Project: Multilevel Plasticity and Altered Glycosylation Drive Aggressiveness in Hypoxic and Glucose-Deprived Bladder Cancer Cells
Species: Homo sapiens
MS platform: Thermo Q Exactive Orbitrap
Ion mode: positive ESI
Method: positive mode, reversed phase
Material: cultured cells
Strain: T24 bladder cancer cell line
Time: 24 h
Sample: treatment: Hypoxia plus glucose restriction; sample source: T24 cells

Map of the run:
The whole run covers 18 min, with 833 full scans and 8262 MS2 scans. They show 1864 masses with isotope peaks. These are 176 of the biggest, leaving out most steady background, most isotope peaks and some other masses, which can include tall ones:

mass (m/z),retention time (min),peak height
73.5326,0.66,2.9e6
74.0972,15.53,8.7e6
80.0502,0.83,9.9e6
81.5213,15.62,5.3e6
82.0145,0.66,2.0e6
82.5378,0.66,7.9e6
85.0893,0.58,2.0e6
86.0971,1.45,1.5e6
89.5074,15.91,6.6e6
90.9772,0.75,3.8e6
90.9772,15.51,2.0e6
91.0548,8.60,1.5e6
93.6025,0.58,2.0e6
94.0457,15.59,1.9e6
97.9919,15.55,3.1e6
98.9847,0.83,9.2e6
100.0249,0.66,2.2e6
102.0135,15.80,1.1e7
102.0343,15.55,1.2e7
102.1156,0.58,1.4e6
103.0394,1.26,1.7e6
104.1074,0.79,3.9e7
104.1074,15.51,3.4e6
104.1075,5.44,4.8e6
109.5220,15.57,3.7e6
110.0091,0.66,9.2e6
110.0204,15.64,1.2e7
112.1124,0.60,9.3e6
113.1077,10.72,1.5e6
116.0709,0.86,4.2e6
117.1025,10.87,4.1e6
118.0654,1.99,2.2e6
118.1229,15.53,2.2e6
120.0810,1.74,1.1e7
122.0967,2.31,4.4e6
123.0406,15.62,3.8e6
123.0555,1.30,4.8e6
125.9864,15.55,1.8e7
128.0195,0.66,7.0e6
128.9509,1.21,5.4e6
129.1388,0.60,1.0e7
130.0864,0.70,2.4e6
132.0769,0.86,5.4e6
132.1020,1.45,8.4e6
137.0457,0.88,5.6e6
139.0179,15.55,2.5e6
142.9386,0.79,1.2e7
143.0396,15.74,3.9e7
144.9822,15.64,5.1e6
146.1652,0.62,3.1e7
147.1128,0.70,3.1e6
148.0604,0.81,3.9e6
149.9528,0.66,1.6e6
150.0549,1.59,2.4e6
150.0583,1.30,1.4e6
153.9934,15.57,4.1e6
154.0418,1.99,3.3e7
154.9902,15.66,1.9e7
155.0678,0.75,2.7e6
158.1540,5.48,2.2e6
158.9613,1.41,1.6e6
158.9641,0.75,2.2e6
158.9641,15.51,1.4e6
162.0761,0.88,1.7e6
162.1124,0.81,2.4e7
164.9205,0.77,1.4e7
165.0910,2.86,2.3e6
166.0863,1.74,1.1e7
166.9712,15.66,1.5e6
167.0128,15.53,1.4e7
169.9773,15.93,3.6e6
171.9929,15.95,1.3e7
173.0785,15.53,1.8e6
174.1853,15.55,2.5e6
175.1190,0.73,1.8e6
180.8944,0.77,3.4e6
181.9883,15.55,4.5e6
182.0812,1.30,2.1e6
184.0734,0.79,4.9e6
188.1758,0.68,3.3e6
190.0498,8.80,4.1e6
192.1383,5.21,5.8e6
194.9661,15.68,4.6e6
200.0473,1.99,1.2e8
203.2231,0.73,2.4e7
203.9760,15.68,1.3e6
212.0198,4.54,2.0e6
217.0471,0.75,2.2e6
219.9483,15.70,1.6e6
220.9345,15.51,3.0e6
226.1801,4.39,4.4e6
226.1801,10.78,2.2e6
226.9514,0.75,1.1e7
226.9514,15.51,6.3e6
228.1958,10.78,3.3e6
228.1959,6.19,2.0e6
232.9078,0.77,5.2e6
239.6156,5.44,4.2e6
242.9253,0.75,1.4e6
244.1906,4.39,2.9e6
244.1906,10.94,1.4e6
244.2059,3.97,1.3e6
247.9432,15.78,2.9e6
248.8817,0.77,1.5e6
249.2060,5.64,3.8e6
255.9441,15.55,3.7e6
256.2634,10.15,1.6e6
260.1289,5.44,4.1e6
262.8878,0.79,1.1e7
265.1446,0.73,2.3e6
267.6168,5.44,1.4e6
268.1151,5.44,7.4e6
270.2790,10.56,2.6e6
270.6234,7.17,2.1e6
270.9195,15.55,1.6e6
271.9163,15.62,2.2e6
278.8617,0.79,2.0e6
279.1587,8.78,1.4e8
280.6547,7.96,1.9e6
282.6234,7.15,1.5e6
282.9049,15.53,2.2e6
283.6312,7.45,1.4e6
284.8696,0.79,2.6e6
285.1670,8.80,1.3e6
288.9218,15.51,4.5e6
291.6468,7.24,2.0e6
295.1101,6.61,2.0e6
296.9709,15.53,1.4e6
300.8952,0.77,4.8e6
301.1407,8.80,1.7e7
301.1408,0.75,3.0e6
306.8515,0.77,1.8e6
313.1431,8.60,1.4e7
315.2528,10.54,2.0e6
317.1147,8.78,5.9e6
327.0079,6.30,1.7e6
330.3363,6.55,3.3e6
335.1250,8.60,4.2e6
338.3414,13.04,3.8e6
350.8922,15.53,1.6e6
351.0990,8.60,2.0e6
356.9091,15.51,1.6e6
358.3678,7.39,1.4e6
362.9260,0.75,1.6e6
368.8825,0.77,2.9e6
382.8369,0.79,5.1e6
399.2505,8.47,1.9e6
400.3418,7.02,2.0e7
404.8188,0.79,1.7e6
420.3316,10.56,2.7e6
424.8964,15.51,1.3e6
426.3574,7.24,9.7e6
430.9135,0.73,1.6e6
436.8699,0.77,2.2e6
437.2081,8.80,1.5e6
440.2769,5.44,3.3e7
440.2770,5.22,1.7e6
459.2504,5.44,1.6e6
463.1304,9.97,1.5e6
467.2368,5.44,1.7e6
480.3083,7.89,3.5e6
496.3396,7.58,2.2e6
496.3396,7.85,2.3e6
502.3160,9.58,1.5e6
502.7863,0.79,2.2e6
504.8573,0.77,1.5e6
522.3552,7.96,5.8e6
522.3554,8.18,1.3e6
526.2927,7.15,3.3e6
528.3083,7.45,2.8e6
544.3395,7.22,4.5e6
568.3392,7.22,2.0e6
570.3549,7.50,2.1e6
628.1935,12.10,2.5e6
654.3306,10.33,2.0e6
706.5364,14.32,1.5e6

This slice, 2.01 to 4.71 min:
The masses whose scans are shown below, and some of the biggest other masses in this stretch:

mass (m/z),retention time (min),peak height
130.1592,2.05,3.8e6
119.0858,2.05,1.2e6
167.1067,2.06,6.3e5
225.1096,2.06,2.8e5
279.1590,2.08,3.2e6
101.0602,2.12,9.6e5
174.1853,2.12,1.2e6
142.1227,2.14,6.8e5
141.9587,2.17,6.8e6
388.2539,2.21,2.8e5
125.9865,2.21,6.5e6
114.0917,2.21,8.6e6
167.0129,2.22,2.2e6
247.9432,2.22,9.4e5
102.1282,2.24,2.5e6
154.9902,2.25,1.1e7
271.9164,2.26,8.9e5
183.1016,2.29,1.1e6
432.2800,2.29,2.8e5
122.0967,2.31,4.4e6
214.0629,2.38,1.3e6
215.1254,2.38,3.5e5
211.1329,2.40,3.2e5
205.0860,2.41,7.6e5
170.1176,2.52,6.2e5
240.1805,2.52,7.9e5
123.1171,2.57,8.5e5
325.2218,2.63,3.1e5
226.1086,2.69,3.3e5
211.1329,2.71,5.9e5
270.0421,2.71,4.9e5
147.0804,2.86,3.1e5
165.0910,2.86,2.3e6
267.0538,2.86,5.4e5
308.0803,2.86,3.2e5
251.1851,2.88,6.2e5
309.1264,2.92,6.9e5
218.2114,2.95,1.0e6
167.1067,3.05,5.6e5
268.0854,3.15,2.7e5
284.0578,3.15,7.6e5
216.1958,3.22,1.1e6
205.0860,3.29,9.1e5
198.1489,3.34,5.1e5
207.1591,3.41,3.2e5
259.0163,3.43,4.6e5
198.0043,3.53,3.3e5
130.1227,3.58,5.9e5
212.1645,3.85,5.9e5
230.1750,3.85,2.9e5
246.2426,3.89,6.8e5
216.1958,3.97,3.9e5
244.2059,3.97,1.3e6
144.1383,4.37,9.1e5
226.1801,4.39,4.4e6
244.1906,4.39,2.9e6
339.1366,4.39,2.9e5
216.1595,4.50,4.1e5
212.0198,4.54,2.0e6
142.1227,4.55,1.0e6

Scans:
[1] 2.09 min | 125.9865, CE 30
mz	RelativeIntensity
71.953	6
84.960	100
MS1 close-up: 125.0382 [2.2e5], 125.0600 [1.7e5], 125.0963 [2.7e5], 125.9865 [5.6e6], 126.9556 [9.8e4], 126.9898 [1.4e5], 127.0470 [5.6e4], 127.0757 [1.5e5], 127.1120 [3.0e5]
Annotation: Likely inorganic or metal-containing ion.

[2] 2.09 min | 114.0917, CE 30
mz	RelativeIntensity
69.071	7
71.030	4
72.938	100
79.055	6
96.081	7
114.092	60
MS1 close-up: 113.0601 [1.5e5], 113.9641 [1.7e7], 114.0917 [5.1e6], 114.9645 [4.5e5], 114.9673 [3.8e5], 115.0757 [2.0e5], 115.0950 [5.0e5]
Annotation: Tentative composition C6H12NO+. Some main peaks are unassigned, so the spectrum may be mixed. The spectrum may be mixed.

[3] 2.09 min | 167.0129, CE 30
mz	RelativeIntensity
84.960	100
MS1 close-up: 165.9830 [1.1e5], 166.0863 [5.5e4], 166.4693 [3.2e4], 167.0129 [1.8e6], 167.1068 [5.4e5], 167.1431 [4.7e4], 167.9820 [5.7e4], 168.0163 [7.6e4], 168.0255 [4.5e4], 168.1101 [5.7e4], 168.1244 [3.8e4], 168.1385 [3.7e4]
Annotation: Likely inorganic or metal-containing ion.

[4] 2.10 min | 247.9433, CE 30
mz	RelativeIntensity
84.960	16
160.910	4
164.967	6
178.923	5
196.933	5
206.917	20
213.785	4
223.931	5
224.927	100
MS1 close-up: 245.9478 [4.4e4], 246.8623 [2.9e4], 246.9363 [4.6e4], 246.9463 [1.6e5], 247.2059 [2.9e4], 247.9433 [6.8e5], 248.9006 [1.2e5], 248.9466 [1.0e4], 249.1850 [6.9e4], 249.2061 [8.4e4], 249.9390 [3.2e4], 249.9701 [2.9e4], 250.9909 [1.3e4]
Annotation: Likely inorganic or metal-containing ion.

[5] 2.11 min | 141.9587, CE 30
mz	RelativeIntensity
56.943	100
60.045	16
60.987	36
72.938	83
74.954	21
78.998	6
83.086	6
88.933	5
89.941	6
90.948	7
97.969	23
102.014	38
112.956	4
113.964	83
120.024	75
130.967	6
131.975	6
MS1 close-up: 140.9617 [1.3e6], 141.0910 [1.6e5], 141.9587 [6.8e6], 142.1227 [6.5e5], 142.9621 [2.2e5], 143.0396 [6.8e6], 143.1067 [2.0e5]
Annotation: Likely inorganic or metal-containing ion.

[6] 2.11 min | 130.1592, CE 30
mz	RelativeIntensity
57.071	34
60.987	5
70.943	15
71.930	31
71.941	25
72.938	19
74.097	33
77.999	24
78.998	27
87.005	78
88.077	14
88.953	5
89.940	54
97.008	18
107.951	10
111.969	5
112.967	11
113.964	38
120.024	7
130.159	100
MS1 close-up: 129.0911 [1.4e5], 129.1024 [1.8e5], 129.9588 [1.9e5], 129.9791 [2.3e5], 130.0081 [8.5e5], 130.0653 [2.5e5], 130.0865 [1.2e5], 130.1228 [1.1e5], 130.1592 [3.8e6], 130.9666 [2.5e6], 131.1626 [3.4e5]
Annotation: Tentative composition C8H20N+. Some main peaks are unassigned, so the spectrum may be mixed.

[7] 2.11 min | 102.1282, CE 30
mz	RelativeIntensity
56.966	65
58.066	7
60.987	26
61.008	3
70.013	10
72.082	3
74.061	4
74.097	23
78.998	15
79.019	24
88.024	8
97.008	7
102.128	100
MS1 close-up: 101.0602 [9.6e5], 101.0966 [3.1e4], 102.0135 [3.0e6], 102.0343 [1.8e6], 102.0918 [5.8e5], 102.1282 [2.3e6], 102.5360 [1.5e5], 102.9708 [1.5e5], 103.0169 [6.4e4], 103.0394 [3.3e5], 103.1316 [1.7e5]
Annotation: Tentative composition C6H16N+. This scan alone may not settle the call. The spectrum may be mixed.

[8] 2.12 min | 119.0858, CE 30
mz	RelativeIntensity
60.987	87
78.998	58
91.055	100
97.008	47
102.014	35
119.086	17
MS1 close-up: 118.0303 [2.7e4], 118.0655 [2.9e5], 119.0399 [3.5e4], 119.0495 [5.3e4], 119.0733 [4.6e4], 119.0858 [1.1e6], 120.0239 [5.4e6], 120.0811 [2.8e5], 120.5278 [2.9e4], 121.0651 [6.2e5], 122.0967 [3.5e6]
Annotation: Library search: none. Formula: undetermined. Neutral losses: C2H4 to 91.055. Fragments with one fitting formula: 91.055 C7H7+. Possible markers: 91.055 (benzyl or tropylium).

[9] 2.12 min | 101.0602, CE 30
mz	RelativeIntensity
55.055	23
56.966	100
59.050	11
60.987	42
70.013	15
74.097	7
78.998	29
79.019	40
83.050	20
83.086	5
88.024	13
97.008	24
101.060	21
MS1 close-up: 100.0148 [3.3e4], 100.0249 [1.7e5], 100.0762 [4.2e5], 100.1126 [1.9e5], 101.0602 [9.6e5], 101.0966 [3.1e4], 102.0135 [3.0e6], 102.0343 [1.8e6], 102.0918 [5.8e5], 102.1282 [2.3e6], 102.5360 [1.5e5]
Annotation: Likely formula C5H8O2 ([M+H]+, ion C5H9O2+). Some main peaks are unassigned, so the spectrum may be mixed.

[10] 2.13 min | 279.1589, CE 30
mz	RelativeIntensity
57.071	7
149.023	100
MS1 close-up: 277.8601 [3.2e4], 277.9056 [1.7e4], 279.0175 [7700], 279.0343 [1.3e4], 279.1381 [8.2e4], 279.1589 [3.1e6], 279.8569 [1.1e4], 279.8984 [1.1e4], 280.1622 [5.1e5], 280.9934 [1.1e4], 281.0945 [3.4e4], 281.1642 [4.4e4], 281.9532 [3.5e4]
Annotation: [M+H]+ of C16H22O4; a weak lead is Dibutyl phthalate, CCCCOC(=O)c1ccccc1C(=O)OCCCC or something close to it. Class: Benzene and substituted derivatives.
Peak assignments: 57.071: C4H9+; 149.023: C8H5O3+

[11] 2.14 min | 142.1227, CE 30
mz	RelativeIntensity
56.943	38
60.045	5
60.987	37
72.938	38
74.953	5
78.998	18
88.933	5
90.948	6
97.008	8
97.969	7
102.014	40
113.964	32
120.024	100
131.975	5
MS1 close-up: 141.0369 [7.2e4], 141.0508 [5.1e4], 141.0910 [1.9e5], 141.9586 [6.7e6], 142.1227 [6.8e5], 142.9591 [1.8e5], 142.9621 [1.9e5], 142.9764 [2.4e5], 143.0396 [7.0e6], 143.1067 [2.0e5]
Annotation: Tentative composition C8H16NO+. The call may need more than this one scan. Some main peaks are unassigned, so the spectrum may be mixed. The spectrum may be mixed.

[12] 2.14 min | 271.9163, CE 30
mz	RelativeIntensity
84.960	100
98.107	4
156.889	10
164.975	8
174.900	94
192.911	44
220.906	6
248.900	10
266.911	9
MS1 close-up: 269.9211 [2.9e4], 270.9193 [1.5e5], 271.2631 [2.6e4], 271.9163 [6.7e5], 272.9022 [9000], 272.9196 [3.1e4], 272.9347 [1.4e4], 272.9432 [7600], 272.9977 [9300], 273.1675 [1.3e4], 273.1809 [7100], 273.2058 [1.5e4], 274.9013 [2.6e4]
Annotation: Likely inorganic or metal-containing ion.

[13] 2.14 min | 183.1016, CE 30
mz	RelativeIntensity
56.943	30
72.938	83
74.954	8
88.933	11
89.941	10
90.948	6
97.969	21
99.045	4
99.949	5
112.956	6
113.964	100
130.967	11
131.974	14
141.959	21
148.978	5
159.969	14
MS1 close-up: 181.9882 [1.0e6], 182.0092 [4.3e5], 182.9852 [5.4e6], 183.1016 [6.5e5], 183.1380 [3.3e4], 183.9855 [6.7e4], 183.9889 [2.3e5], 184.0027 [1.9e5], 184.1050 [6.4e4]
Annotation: Likely inorganic or metal-containing ion. The spectrum may be mixed.

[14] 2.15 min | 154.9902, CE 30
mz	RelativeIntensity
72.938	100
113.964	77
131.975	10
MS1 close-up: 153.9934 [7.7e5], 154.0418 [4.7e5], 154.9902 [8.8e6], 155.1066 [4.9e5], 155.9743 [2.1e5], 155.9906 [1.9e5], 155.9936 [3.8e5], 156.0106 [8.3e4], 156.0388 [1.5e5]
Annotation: Likely inorganic or metal-containing ion.

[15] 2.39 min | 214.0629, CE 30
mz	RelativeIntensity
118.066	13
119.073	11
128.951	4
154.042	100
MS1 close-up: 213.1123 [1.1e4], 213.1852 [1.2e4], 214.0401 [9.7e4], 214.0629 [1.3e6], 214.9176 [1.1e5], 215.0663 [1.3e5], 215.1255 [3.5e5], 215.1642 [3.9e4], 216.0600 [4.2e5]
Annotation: Likely formula C10H12ClNO2 ([M+H]+, ion C10H13ClNO2+).
Peak assignments: 118.066: C8H8N+; 119.073: C8H9N+•; 154.042: C8H9ClN+

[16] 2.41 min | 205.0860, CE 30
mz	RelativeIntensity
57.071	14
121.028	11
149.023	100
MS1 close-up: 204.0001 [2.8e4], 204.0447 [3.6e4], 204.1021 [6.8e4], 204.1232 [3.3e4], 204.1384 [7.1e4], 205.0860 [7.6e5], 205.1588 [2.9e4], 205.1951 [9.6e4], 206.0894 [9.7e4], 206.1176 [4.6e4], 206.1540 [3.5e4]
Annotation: Ion formula C12H13O3+; adduct and structure open. Class: Benzene and substituted derivatives.
Peak assignments: 57.071: C4H9+; 121.028: C7H5O2+; 149.023: C8H5O3+

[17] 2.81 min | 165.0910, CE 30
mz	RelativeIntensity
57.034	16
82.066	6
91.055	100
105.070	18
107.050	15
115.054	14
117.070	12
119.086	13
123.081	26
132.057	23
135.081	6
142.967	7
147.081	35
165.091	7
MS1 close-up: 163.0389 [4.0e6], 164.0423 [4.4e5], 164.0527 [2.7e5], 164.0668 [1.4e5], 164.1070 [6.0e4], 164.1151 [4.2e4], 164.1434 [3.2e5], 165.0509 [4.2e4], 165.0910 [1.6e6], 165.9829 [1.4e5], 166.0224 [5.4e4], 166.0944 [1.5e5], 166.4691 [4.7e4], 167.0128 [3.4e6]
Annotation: Likely formula C10H12O2 ([M+H]+, ion C10H13O2+).
Peak assignments: 57.034: C3H5O+; 91.055: C7H7+; 105.070: C8H9+; 107.050: C7H7O+; 115.054: C9H7+; 117.070: C9H9+; 119.086: C9H11+; 123.081: C8H11O+; 132.057: C9H8O+•; 135.081: C9H11O+; 147.081: C10H11O+; 165.091: C10H13O2+ precursor
Ranked candidates for C10H12O2 [M+H]+: p-Methoxy coumaryl alcohol, COc1ccc(C=CCO)cc1 (0.29); Eugenol, C=CCc1ccc(O)c(OC)c1 (0.08); none of these (0.63)

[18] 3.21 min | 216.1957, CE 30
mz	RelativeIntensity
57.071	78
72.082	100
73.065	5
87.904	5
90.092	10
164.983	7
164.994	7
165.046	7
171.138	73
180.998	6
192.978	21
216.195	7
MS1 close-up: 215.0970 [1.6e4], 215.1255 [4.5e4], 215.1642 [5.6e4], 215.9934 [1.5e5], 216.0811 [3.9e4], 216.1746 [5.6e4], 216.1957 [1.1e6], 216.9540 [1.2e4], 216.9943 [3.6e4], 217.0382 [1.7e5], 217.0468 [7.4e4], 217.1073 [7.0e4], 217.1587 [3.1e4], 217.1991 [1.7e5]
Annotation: Likely formula C12H25NO2 ([M+H]+, ion C12H26NO2+).
Peak assignments: 57.071: C4H9+; 72.082: C4H10N+; 73.065: C4H9O+; 90.092: C4H12NO+; 171.138: C10H19O2+; 216.195: C12H26NO2+ precursor

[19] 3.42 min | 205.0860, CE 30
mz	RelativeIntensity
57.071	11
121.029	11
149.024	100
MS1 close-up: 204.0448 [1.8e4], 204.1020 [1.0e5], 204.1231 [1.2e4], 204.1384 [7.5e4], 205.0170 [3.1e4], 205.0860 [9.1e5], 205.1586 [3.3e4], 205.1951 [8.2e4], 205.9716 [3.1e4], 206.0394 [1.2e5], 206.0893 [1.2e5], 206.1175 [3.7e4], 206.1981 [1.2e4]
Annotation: Ion formula C12H13O3+; adduct and structure open.
Peak assignments: 57.071: C4H9+; 121.029: C7H5O2+; 149.024: C8H5O3+

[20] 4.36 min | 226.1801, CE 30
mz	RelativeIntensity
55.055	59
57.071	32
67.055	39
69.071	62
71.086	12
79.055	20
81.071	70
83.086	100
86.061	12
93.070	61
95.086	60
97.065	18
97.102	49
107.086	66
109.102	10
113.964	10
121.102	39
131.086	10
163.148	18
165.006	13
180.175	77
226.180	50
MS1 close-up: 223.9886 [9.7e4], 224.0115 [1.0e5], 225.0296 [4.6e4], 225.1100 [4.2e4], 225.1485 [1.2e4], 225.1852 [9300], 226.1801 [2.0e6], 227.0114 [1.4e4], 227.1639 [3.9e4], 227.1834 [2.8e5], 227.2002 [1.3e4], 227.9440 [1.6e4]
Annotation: Ion formula C13H24NO2+; adduct and structure open.
Peak assignments: 55.055: C4H7+; 57.071: C4H9+; 67.055: C5H7+; 69.071: C5H9+; 71.086: C5H11+; 79.055: C6H7+; 81.071: C6H9+; 83.086: C6H11+; 86.061: C4H8NO+; 93.070: C7H9+; 95.086: C7H11+; 97.065: C6H9O+; 97.102: C7H13+; 107.086: C8H11+; 109.102: C8H13+; 121.102: C9H13+; 131.086: C10H11+; 163.148: C12H19+; 180.175: C12H22N+; 226.180: C13H24NO2+ precursor

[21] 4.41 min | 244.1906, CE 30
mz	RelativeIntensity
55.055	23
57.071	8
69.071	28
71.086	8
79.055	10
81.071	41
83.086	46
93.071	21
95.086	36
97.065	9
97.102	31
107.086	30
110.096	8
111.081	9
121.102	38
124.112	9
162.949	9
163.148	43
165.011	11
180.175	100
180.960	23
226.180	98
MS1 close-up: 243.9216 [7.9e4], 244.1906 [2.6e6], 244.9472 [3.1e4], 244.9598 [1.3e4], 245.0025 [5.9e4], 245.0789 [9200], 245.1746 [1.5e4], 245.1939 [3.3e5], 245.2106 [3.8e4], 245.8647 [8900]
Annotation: Likely formula C13H25NO3 ([M+H]+, ion C13H26NO3+). Class: Fatty Acyls.
Peak assignments: 55.055: C4H7+; 57.071: C4H9+; 69.071: C5H9+; 71.086: C5H11+; 79.055: C6H7+; 81.071: C6H9+; 83.086: C6H11+; 93.071: C7H9+; 95.086: C7H11+; 97.065: C6H9O+; 97.102: C7H13+; 107.086: C8H11+; 110.096: C7H12N+; 111.081: C7H11O+; 121.102: C9H13+; 124.112: C8H14N+; 163.148: C12H19+; 180.175: C12H22N+
Ranked candidates for C13H25NO3 [M+H]+: 13-amino-13-oxotridecanoic acid, NC(=O)CCCCCCCCCCCC(=O)O (in silico) (0.21); none of these (0.79)

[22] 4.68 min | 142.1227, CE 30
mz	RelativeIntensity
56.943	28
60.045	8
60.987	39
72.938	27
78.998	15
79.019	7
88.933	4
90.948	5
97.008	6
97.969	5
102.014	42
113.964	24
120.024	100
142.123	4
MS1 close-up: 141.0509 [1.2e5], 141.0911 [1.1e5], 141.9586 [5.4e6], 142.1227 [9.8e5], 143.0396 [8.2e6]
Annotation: Tentative composition C8H16NO+. The call may need more than this one scan. Some main peaks are unassigned, so the spectrum may be mixed. The spectrum may be mixed.

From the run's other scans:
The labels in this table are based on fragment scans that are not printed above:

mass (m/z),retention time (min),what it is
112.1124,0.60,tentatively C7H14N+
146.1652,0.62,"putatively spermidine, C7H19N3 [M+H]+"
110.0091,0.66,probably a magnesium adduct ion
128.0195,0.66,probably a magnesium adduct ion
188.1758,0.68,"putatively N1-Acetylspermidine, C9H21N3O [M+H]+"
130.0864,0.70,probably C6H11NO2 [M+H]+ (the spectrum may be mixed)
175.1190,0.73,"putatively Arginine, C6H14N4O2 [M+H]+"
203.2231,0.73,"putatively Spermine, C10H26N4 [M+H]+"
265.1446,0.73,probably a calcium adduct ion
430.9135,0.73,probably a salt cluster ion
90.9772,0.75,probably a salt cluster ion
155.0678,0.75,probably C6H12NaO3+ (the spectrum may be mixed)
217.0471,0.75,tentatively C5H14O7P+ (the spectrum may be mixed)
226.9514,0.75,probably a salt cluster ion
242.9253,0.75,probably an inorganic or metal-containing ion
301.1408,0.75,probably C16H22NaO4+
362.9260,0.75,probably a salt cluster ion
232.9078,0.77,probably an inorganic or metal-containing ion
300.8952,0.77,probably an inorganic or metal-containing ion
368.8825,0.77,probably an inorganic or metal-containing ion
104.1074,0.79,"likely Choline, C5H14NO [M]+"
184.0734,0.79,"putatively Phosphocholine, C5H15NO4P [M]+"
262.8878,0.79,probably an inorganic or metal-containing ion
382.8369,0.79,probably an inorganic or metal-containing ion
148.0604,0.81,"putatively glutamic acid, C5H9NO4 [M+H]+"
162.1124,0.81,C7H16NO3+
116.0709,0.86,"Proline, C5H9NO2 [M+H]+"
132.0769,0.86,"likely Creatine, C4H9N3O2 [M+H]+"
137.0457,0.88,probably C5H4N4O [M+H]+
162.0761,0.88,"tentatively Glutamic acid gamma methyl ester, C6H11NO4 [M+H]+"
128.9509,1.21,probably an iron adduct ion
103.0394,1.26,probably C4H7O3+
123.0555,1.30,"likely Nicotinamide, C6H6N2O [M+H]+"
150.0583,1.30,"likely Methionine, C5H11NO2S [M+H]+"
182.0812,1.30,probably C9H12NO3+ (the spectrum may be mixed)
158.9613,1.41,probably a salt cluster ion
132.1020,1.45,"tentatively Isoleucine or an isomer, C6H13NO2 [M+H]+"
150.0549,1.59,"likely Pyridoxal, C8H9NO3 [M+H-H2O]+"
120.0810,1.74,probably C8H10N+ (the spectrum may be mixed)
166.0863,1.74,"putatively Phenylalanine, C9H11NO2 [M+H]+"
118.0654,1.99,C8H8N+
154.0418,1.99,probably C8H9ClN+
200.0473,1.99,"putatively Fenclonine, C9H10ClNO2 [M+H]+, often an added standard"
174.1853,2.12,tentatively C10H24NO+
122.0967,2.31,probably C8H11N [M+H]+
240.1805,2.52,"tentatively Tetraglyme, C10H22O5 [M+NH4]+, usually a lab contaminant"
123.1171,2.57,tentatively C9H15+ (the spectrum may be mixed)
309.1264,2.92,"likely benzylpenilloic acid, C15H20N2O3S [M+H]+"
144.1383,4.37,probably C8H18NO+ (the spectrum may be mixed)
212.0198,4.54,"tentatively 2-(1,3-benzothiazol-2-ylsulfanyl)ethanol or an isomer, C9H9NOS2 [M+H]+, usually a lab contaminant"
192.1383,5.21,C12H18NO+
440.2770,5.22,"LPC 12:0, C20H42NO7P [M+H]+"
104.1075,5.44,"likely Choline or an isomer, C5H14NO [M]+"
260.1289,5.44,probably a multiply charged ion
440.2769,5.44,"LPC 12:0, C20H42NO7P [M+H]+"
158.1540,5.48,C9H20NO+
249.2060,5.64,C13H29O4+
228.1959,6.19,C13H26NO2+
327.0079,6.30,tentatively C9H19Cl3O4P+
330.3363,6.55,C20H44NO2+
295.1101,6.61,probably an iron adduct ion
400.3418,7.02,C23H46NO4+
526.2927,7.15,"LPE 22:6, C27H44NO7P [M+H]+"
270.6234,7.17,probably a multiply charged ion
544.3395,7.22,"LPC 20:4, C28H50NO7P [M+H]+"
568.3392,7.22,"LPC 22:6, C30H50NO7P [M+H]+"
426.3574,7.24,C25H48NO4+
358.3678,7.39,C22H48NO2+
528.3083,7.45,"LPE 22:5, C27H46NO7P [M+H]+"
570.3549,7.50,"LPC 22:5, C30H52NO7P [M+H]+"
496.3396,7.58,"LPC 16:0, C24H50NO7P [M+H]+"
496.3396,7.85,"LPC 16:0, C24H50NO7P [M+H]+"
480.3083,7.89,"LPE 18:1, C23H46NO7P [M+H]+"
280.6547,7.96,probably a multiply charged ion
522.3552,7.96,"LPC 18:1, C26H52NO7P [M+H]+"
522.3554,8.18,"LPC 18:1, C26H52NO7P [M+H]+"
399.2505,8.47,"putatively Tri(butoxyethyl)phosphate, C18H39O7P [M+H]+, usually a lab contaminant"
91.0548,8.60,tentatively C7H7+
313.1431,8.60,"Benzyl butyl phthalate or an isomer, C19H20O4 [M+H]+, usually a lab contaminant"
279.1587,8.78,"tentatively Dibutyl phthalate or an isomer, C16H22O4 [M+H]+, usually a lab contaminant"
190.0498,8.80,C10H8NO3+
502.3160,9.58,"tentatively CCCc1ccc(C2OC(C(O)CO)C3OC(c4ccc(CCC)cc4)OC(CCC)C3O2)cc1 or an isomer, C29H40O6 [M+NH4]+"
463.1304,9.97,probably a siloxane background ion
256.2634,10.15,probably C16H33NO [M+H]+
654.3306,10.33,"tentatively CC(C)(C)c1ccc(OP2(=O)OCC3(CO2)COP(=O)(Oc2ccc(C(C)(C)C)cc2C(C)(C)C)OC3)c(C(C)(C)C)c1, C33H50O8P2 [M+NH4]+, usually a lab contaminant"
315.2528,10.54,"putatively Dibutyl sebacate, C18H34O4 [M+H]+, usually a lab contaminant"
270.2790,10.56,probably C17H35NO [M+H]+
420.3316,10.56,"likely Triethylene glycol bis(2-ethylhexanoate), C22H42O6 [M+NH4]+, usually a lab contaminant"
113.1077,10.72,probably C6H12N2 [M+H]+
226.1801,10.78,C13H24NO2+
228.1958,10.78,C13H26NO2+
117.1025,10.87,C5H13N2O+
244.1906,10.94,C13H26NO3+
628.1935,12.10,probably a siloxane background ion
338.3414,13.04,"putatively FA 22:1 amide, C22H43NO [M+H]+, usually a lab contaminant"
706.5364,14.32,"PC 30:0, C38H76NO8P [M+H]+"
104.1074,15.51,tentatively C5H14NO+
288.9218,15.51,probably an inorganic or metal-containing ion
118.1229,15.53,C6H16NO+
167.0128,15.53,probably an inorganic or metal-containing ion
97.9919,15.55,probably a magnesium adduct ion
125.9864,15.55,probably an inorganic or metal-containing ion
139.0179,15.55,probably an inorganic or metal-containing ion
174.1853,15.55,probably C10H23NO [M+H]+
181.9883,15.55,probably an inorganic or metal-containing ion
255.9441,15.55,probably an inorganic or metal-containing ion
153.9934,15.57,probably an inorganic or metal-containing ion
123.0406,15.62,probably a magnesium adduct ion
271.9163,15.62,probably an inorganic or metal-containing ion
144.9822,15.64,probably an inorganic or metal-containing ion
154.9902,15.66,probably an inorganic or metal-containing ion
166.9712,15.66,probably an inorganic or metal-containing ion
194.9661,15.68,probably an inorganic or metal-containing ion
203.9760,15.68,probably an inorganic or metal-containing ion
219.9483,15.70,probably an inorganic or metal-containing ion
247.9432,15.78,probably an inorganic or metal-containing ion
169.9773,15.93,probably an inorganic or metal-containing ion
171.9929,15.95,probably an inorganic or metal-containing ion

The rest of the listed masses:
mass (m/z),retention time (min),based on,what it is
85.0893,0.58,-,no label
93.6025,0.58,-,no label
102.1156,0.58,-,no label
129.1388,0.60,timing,probably [M+H-NH3]+ of the molecule that gives 146.1652 (putatively spermidine)
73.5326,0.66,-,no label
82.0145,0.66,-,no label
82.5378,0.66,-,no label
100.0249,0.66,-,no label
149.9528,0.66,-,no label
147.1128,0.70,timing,probably [M+NH4]+ of the molecule that gives 130.0864 (C6H11NO2)
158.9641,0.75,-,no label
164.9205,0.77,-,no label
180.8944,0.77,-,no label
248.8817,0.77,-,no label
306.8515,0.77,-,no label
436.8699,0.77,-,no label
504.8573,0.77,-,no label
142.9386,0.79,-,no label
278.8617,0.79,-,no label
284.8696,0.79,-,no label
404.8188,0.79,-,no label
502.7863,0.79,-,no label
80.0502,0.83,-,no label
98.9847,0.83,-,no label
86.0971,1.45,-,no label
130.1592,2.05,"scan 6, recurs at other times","tentatively C8H20N+ (the spectrum may be mixed) (perhaps background, or a peak's tail)"
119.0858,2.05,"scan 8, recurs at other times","no label (perhaps background, or a peak's tail)"
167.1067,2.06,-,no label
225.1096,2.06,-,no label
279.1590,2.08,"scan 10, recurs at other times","tentatively Dibutyl phthalate or an isomer, C16H22O4 [M+H]+, usually a lab contaminant (perhaps background, or a peak's tail)"
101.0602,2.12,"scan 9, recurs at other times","probably C5H8O2 [M+H]+ (the spectrum may be mixed) (perhaps background, or a peak's tail)"
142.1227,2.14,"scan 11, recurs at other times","tentatively C8H16NO+ (the spectrum may be mixed) (perhaps background, or a peak's tail)"
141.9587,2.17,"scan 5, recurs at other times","probably an inorganic or metal-containing ion (perhaps background, or a peak's tail)"
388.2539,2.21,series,"likely an ethoxylated polymer, in a series 44.026 Da apart in neutral mass"
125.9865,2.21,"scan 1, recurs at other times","probably an inorganic or metal-containing ion (perhaps background, or a peak's tail)"
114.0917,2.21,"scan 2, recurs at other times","tentatively C6H12NO+ (the spectrum may be mixed) (perhaps background, or a peak's tail)"
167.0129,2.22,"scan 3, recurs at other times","probably an inorganic or metal-containing ion (perhaps background, or a peak's tail)"
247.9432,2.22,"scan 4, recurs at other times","probably an inorganic or metal-containing ion (perhaps background, or a peak's tail)"
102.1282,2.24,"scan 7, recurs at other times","tentatively C6H16N+ (the spectrum may be mixed) (perhaps background, or a peak's tail)"
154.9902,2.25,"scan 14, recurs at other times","probably an inorganic or metal-containing ion (perhaps background, or a peak's tail)"
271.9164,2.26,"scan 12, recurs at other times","probably an inorganic or metal-containing ion (perhaps background, or a peak's tail)"
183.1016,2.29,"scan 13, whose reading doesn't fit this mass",no label
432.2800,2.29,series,"likely an ethoxylated polymer, in a series 44.026 Da apart in neutral mass"
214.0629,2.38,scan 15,probably C10H12ClNO2 [M+H]+
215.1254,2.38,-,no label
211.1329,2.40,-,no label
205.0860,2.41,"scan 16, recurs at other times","C12H13O3+ (perhaps background, or a peak's tail)"
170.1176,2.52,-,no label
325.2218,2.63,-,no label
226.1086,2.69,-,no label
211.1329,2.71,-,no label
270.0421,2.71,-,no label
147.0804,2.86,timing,probably [M+H-H2O]+ of the molecule that gives 165.0910 (C10H12O2)
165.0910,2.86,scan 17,probably C10H12O2 [M+H]+
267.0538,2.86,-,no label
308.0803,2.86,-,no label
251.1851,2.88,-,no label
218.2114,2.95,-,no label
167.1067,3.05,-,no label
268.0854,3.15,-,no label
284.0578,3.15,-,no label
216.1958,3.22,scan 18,probably C12H25NO2 [M+H]+
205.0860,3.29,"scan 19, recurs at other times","C12H13O3+ (perhaps background, or a peak's tail)"
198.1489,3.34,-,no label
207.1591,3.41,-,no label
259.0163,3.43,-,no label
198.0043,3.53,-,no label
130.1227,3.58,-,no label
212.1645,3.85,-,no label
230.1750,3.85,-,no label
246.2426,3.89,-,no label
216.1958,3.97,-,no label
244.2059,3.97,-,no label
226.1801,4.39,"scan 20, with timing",probably [M+H-H2O]+ of the molecule that gives 244.1906 (C13H25NO3)
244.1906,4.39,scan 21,probably C13H25NO3 [M+H]+
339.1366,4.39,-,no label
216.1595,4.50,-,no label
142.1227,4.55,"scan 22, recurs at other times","tentatively C8H16NO+ (the spectrum may be mixed) (perhaps background, or a peak's tail)"
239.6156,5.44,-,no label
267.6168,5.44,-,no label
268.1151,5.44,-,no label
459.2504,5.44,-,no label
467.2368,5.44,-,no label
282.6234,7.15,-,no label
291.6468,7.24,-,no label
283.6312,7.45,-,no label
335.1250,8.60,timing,"probably [M+Na]+ of the molecule that gives 313.1431 (Benzyl butyl phthalate or an isomer), usually a lab contaminant"
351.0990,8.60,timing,"probably [M+K]+ of the molecule that gives 313.1431 (Benzyl butyl phthalate or an isomer), usually a lab contaminant"
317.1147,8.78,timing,"probably [M+K]+ of the molecule that gives 279.1587 (tentatively Dibutyl phthalate or an isomer), usually a lab contaminant"
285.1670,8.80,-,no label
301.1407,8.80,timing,"probably [M+Na]+ of the molecule that gives 279.1587 (tentatively Dibutyl phthalate or an isomer), usually a lab contaminant"
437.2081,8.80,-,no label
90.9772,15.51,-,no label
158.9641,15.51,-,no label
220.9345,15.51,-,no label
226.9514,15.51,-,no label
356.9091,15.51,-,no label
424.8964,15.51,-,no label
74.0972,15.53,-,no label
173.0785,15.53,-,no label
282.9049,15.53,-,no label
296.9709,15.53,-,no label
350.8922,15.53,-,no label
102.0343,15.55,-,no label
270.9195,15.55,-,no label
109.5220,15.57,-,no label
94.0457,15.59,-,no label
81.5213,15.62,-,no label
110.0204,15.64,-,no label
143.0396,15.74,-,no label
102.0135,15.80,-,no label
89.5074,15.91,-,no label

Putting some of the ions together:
- At 0.62 min, 2 masses probably come from one molecule, putatively spermidine (C7H19N3): 146.1652 [M+H]+ and 129.1388 [M+H-NH3]+.
- At 0.70 min, 2 masses probably come from one molecule, C6H11NO2: 130.0864 [M+H]+ and 147.1128 [M+NH4]+.
- At 2.86 min, 2 masses probably come from one molecule, C10H12O2: 165.0910 [M+H]+ and 147.0804 [M+H-H2O]+.
- At 4.39 min, 2 masses probably come from one molecule, C13H25NO3: 244.1906 [M+H]+ and 226.1801 [M+H-H2O]+.
- At 8.60 min, 3 masses probably come from one molecule, Benzyl butyl phthalate or an isomer (C19H20O4), usually a lab contaminant: 313.1431 [M+H]+, 335.1250 [M+Na]+ and 351.0990 [M+K]+.
- At 8.78 min, 3 masses probably come from one molecule, tentatively Dibutyl phthalate or an isomer (C16H22O4), usually a lab contaminant: 279.1587 [M+H]+, 301.1407 [M+Na]+ and 317.1147 [M+K]+.